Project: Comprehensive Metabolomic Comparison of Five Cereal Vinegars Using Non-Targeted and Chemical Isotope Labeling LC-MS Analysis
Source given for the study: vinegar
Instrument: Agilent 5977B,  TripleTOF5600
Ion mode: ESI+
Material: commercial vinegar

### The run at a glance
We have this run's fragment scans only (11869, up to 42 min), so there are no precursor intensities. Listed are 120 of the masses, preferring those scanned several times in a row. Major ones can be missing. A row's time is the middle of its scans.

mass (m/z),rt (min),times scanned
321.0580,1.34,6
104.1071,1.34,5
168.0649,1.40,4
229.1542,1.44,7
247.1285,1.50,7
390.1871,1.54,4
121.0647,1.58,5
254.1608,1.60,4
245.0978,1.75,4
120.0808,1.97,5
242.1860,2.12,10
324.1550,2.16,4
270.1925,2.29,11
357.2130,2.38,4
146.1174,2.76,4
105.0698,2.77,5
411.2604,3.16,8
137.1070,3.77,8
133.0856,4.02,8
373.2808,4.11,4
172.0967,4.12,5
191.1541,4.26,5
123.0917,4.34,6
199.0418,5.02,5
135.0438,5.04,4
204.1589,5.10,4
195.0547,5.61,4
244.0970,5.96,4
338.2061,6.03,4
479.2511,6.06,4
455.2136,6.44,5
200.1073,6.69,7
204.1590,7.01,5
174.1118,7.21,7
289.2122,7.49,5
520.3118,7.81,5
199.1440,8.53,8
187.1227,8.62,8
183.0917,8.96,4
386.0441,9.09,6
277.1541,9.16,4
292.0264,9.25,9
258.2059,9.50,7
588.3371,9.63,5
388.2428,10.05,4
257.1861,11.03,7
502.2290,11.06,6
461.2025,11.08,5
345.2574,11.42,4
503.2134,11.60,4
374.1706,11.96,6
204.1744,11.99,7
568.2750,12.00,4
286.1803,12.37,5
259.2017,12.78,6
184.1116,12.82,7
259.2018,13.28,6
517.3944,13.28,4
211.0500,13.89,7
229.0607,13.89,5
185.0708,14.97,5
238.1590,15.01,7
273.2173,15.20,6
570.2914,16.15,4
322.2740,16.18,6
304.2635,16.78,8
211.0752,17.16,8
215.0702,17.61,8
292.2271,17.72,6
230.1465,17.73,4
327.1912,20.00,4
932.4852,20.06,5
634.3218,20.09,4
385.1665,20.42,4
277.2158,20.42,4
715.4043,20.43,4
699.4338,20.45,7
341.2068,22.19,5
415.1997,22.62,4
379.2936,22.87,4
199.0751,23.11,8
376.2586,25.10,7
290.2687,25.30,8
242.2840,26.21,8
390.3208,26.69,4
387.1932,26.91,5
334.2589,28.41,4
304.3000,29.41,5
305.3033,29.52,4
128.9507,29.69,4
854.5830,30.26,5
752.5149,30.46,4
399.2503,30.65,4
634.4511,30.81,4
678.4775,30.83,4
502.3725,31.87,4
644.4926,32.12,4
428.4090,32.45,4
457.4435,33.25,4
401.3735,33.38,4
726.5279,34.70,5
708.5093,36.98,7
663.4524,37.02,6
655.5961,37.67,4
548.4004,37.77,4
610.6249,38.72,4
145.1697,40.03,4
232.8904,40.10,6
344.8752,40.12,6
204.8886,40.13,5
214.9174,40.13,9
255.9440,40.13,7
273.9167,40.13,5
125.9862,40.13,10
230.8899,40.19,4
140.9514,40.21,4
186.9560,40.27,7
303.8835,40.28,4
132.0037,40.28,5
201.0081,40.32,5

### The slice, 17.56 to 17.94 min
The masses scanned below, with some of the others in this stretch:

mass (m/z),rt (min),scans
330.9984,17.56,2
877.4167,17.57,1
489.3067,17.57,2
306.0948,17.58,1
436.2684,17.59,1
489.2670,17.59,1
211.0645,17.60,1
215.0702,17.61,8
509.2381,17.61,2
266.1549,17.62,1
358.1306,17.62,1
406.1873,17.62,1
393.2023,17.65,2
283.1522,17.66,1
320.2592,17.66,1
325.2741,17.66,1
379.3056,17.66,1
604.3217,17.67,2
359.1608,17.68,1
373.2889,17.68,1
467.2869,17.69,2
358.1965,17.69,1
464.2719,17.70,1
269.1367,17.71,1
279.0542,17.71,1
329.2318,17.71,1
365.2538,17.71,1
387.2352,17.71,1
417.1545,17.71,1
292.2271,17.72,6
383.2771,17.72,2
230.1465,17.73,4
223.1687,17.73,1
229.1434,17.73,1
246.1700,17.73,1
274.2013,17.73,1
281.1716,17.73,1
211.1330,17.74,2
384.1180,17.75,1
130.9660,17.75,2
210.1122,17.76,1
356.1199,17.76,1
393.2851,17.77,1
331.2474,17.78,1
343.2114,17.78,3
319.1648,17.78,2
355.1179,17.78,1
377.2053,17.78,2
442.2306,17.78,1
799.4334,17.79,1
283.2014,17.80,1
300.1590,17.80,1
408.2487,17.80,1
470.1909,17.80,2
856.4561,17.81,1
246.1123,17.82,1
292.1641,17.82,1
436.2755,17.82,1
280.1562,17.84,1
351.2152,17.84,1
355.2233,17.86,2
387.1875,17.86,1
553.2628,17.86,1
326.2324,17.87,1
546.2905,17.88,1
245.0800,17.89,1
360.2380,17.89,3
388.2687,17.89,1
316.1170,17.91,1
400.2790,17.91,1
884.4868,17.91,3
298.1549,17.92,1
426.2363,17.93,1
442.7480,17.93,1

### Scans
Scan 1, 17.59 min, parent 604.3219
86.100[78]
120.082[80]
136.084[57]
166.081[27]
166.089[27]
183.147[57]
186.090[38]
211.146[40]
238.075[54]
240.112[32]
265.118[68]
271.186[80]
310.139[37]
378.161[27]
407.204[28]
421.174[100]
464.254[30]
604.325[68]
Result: By mass alone: 120.082 C8H10N+. Possible markers: 120.082 (phenylalanine immonium). Formula: undetermined. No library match.

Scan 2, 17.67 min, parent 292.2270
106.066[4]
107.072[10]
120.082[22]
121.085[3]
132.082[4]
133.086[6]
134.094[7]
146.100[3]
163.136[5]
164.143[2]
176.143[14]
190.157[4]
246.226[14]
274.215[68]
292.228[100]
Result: Likely formula C18H29NO2 ([M+H]+, ion C18H30NO2+).
Peaks: 106.066: C7H8N+ (C11H22O2 lost) | 120.082: C8H10N+ (C10H20O2 lost) | 132.082: C9H10N+ (C9H20O2 lost) | 176.143: C12H18N+ (C6H12O2 lost) | 274.215: C18H28NO+ (H2O lost) | 292.228: C18H30NO2+ (precursor)

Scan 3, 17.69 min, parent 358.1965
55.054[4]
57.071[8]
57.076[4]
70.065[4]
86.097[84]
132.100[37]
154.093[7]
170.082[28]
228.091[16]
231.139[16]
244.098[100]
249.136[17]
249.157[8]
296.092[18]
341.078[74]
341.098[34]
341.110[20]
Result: By mass alone: 86.097 C5H12N+, 57.071 C4H9+. Possible markers: 86.097 (leucine or isoleucine immonium). Formula: undetermined. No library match.

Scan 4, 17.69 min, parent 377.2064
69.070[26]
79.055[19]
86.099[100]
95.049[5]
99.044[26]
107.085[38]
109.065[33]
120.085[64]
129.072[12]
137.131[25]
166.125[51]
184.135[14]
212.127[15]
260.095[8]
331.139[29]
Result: By mass alone: 107.085 C8H11+, 79.055 C6H7+, 69.070 C5H9+. Formula: undetermined. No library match.

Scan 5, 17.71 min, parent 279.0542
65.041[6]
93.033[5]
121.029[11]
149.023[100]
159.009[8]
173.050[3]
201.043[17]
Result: Ranked ion formulas (unconfirmed): C11H11N4O3S+ 0.70. The first would be C11H10N4O3S as [M+H]+. If C11H11N4O3S+: fragment formulas: 149.023 C8H5O3+, 121.029 C7H5O2+, 93.033 C6H5O+. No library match.

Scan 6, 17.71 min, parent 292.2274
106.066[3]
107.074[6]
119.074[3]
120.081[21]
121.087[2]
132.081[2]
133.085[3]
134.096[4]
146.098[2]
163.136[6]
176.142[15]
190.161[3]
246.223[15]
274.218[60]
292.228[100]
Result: Likely formula C18H29NO2 ([M+H]+, ion C18H30NO2+).
Peaks: 106.066: C7H8N+ (C11H22O2 lost) | 120.081: C8H10N+ (C10H20O2 lost) | 134.096: C9H12N+ (C9H18O2 lost) | 176.142: C12H18N+ (C6H12O2 lost) | 246.223: C17H28N+ (CH2O2 lost) | 274.218: C18H28NO+ (H2O lost) | 292.228: C18H30NO2+ (precursor)

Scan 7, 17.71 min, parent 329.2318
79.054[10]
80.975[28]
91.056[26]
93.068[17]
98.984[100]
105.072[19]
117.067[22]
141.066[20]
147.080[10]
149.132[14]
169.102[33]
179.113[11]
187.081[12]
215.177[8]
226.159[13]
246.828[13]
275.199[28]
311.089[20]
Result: Losses from the precursor: 3 H2O to 275.199. By mass alone: 169.102 C13H13+, 149.132 C11H17+, 79.054 C6H7+. Formula: undetermined. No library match.

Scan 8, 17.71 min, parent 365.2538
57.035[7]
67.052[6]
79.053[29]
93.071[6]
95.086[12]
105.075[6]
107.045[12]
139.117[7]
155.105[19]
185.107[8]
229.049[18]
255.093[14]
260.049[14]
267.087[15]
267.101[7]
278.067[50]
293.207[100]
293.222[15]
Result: By mass alone: 95.086 C7H11+, 93.071 C7H9+, 57.035 C3H5O+. Formula: undetermined. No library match.

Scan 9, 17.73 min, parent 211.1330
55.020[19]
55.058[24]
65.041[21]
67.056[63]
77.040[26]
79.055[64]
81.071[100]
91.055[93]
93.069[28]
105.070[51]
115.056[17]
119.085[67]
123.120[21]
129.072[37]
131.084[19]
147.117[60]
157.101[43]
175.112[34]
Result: Ion formula C12H19O3+; adduct and structure open. This scan alone may not settle the call.
Peaks: 79.055: C6H7+ (C6H12O3 lost) | 81.071: C6H9+ (C6H10O3 lost) | 91.055: C7H7+ (C5H12O3 lost) | 93.069: C7H9+ (C5H10O3 lost) | 105.070: C8H9+ (C4H10O3 lost) | 119.085: C9H11+ (C3H8O3 lost) | 147.117: C11H15+ (CH2O2 + H2O lost) | 157.101: C12H13+ (3 H2O lost) | 175.112: C12H15O+ (2 H2O lost)

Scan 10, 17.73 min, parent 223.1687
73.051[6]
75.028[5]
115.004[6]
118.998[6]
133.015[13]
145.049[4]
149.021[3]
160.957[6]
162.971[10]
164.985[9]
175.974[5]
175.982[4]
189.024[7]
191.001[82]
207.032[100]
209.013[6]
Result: Tentative composition C14H23O2+. This spectrum alone may not be enough to confirm it. Much of the strong signal is not assigned to this ion.

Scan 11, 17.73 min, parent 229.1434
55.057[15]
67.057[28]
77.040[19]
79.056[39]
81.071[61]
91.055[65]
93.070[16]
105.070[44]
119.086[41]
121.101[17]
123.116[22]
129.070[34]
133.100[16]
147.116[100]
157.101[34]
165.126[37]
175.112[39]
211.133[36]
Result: Likely formula C12H20O4 ([M+H]+, ion C12H21O4+).
Peaks: 77.040: C6H5+ | 81.071: C6H9+ (C6H12O4 lost) | 91.055: C7H7+ | 93.070: C7H9+ (C5H12O4 lost) | 105.070: C8H9+ | 119.086: C9H11+ | 121.101: C9H13+ (C3H8O4 lost) | 123.116: C9H15+ (C3H6O4 lost) | 129.070: C10H9+ | 133.100: C10H13+ | 147.116: C11H15+ | 157.101: C12H13+ | 175.112: C12H15O+ (3 H2O lost) | 211.133: C12H19O3+ (H2O lost)

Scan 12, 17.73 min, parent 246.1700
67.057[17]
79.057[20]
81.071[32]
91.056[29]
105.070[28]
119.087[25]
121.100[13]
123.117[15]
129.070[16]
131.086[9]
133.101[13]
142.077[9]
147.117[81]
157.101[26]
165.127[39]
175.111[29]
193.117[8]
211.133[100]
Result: Comes out with scan 11, and together they fit one molecule, C12H20O4, as [M+H]+ there and [M+NH4]+ here. So this ion is probably C12H24NO4+.
Peaks: 81.071: C6H9+ (C6H15NO4 lost) | 91.056: C7H7+ | 105.070: C8H9+ | 119.087: C9H11+ | 121.100: C9H13+ | 123.117: C9H15+ (C3H9NO4 lost) | 129.070: C10H9+ | 131.086: C10H11+ | 133.101: C10H13+ | 147.117: C11H15+ | 157.101: C12H13+ | 165.127: C11H17O+ | 175.111: C12H15O+ | 211.133: C12H19O3+ (H2O + NH3 lost)

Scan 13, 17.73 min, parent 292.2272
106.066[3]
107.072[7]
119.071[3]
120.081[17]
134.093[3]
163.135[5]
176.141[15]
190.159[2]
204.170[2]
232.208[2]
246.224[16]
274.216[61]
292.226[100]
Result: Likely formula C18H29NO2 ([M+H]+, ion C18H30NO2+).
Peaks: 106.066: C7H8N+ (C11H22O2 lost) | 120.081: C8H10N+ (C10H20O2 lost) | 274.216: C18H28NO+ (H2O lost) | 292.226: C18H30NO2+ (precursor)

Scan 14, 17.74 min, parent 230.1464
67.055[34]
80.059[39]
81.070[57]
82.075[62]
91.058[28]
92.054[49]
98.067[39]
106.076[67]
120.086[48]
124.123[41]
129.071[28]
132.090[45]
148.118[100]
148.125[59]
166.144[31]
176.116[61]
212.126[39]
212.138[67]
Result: Ion formula C12H21O4+; adduct and structure open. The selected precursor is its M+1 isotope peak.

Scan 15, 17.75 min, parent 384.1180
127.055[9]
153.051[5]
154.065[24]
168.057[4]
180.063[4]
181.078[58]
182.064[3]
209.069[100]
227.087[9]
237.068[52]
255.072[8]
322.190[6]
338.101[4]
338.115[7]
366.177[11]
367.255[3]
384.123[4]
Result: Likely formula C19H17N3O6 ([M+H]+, ion C19H18N3O6+).
Peaks: 127.055: C10H7+ | 153.051: C3H9N2O5+ | 154.065: C11H8N+ | 227.087: C18H11+ (CH7N3O6 lost) | 338.115: C18H16N3O4+ (CH2O2 lost) | 384.123: C19H18N3O6+ (precursor)
Candidates for C19H17N3O6 [M+H]+, with the chance of each: CC(=O)c1nc(C(=O)NC(CCC(=O)O)C(=O)O)cc2c1[nH]c1ccccc12, p=0.48 | none of these, p=0.52

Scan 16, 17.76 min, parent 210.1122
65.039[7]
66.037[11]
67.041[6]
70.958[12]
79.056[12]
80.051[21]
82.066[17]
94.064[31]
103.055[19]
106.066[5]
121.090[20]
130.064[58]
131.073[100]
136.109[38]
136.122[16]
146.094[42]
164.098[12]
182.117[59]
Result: Likely formula C11H15NO3 ([M+H]+, ion C11H16NO3+). Class: Carboxylic acids and derivatives.
Peaks: 65.039: C5H5+ (C6H11NO3 lost) | 82.066: C5H8N+ (C6H8O3 lost) | 103.055: C8H7+ (C3H9NO3 lost) | 106.066: C7H8N+ (C4H8O3 lost) | 182.117: C10H16NO2+ (CO lost)

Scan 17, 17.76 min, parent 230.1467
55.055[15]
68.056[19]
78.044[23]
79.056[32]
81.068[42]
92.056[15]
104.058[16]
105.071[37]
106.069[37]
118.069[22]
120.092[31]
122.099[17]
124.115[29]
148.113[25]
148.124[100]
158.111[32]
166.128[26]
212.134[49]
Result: Tentative composition C12H21O4+. The selected precursor is its M+1 isotope peak.

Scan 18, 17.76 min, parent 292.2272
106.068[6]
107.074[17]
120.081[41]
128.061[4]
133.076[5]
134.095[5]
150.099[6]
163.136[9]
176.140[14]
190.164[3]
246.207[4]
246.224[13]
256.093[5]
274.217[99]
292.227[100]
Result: Likely formula C18H29NO2 ([M+H]+, ion C18H30NO2+).
Peaks: 120.081: C8H10N+ (C10H20O2 lost) | 134.095: C9H12N+ (C9H18O2 lost) | 274.217: C18H28NO+ (H2O lost) | 292.227: C18H30NO2+ (precursor)

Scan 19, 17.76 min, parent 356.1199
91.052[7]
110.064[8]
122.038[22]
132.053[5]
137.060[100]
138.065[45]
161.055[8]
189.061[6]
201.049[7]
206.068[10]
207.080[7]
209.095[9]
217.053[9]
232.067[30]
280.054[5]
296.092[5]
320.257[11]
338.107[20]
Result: Ion formula C20H19O6+; adduct and structure open. The selected precursor is its M+1 isotope peak.

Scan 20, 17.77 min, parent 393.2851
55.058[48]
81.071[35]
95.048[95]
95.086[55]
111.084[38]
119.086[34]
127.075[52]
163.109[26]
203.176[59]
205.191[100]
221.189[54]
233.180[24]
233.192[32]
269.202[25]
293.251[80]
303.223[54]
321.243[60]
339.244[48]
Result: By mass alone: 119.086 C9H11+, 95.086 C7H11+, 81.071 C6H9+. Formula: undetermined. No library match.

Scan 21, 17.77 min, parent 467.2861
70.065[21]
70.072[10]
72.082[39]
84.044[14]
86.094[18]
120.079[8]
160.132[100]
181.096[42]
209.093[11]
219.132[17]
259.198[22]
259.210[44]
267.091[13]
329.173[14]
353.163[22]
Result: By mass alone: 84.044 C4H6NO+, 72.082 C4H10N+, 70.065 C4H8N+. Possible markers: 70.065 (proline immonium). Formula: undetermined. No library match.

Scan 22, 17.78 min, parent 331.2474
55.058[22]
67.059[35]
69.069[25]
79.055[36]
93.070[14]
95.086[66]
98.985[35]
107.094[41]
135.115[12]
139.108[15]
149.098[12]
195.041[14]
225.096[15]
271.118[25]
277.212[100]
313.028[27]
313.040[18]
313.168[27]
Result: Tentative composition C18H35O5+.

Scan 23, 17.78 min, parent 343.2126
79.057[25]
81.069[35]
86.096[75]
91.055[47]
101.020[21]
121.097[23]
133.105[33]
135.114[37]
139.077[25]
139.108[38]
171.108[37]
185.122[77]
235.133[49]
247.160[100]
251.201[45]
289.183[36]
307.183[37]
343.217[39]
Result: Losses from the precursor: 3 H2O to 289.183. By mass alone: 139.077 C8H11O2+, 121.097 C4H13N2O2+, 91.055 C7H7+, 86.096 C5H12N+. Possible markers: 91.055 (benzyl or tropylium), 86.096 (leucine or isoleucine immonium). Formula: undetermined. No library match.

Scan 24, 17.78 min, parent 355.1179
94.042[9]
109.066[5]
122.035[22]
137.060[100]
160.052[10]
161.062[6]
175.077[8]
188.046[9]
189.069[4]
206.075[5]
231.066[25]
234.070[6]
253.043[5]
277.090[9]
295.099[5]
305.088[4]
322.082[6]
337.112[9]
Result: Likely formula C20H18O6 ([M+H]+, ion C20H19O6+).
Peaks: 109.066: C7H9O+ | 137.060: C8H9O2+ | 189.069: C15H9+ (C5H10O6 lost) | 231.066: C13H11O4+ (C7H8O2 lost) | 295.099: C18H15O4+ (C2H4O2 lost)

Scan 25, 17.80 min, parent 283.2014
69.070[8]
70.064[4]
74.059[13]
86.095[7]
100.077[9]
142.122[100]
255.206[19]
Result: Likely formula C15H26N2O3 ([M+H]+, ion C15H27N2O3+). Class: Carboxylic acids and derivatives.
Peaks: 69.070: C5H9+ | 74.059: C3H8NO+ | 86.095: C5H12N+ (C10H15NO3 lost) | 100.077: C5H10NO+ (C10H17NO2 lost) | 142.122: C8H16NO+ (C7H11NO2 lost) | 255.206: C14H27N2O2+ (CO lost)
Candidates for C15H26N2O3 [M+H]+, with the chance of each: CCC(C)C1NC(=O)C(C(C)C)N(C2CCOC2)C1=O, p=0.20 | CC(C)CC1NC(=O)C(C(C)C)N(C2CCOC2)C1=O, p=0.05 | CC(C)C1C(=O)NC(C(C)(C)C)C(=O)N1C1CCOC1, p=0.03 | none of these, p=0.72

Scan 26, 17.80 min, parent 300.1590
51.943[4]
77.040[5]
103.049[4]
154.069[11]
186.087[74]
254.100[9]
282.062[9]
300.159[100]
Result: Tentative composition C18H22NO3+.

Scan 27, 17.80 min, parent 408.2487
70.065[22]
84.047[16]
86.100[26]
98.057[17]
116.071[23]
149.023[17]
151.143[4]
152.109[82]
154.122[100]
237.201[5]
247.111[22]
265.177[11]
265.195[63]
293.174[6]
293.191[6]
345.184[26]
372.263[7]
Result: By mass alone: 116.071 C5H10NO2+, 70.065 C4H8N+. Possible markers: 70.065 (proline immonium). Formula: undetermined. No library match.

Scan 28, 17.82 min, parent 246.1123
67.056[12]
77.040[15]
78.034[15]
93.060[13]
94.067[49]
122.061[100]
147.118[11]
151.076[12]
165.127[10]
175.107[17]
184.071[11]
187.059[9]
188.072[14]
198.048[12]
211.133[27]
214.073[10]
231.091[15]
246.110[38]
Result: By mass alone: 122.061 C7H8NO+, 78.034 C5H4N+. Formula: undetermined. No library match.

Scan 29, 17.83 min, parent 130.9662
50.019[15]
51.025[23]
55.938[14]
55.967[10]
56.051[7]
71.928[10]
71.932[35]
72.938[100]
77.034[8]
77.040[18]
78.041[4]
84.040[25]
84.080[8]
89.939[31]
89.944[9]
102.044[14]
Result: Likely inorganic or metal-containing ion. This scan alone may not settle the call.

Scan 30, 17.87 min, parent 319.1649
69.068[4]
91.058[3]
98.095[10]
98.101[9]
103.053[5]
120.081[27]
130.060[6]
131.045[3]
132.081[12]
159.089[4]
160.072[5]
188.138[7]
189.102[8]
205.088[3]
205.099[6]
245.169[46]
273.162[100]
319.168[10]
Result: Likely formula C17H22N2O4 ([M+H]+, ion C17H23N2O4+). Class: Carboxylic acids and derivatives.
Peaks: 120.081: C8H10N+ (C9H13NO4 lost) | 132.081: C9H10N+ (C8H13NO4 lost) | 189.102: C11H13N2O+ (C6H10O3 lost) | 205.099: C11H13N2O2+ (C6H10O2 lost) | 273.162: C16H21N2O2+ (CH2O2 lost) | 319.168: C17H23N2O4+ (precursor)

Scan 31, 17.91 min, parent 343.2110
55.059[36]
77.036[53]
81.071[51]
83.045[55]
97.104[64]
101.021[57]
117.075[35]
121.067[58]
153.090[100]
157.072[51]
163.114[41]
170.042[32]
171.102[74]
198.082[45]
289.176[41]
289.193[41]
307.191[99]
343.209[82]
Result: Tentative composition C18H31O6+.

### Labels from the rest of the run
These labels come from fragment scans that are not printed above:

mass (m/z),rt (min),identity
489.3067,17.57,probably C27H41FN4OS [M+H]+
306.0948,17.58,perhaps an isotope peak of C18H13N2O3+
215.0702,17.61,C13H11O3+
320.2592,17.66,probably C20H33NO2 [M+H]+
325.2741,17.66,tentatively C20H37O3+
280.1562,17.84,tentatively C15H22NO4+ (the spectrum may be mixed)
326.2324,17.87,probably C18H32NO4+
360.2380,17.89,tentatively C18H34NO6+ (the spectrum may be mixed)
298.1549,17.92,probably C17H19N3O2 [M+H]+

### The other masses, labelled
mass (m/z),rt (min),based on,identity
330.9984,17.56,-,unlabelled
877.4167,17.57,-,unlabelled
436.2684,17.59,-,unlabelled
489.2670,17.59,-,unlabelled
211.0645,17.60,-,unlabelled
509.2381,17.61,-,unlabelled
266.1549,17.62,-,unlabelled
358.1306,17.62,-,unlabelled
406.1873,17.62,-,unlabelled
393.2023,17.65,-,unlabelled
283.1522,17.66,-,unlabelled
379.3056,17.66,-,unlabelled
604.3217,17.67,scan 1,unlabelled
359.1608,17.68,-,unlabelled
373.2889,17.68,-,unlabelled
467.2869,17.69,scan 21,unlabelled
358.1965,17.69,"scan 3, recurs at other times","unlabelled (perhaps background, or a peak's tail)"
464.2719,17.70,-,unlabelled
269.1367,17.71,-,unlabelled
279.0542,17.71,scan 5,unlabelled
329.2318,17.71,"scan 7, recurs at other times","unlabelled (perhaps background, or a peak's tail)"
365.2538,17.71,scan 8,unlabelled
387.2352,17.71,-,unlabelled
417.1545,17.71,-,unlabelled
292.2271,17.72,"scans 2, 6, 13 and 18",probably C18H29NO2 [M+H]+
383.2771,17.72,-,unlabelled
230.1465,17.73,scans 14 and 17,perhaps an isotope peak of C12H21O4+
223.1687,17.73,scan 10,tentatively C14H23O2+ (the spectrum may be mixed)
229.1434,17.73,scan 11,probably C12H20O4 [M+H]+
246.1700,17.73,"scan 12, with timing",probably [M+NH4]+ of the molecule that gives 229.1434 (C12H20O4)
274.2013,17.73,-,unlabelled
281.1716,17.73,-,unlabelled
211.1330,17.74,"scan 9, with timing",probably [M+H-H2O]+ of the molecule that gives 229.1434 (C12H20O4)
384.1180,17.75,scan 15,probably C19H17N3O6 [M+H]+
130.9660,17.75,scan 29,probably an inorganic or metal-containing ion
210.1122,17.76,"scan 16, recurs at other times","probably C11H15NO3 [M+H]+ (perhaps background, or a peak's tail)"
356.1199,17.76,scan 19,perhaps an isotope peak of C20H19O6+
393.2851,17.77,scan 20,unlabelled
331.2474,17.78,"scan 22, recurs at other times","tentatively C18H35O5+ (perhaps background, or a peak's tail)"
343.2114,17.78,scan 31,tentatively C18H31O6+
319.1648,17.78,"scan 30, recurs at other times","probably C17H22N2O4 [M+H]+ (perhaps background, or a peak's tail)"
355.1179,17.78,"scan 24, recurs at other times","probably C20H18O6 [M+H]+ (perhaps background, or a peak's tail)"
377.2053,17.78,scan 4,unlabelled
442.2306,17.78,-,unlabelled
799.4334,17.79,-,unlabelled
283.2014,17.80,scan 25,probably C15H26N2O3 [M+H]+
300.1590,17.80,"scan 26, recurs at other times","tentatively C18H22NO3+ (perhaps background, or a peak's tail)"
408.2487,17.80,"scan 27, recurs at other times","unlabelled (perhaps background, or a peak's tail)"
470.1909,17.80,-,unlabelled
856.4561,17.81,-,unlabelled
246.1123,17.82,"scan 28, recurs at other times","unlabelled (perhaps background, or a peak's tail)"
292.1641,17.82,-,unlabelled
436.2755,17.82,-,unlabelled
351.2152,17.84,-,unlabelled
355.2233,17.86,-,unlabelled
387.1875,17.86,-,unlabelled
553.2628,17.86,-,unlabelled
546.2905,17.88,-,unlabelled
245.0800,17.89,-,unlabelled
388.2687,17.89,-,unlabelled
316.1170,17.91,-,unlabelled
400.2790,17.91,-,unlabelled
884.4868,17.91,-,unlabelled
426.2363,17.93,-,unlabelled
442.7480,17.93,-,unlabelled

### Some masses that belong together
- At 17.73 min, 3 masses probably come from one molecule, C12H20O4: 229.1434 [M+H]+, 246.1700 [M+NH4]+ and 211.1330 [M+H-H2O]+.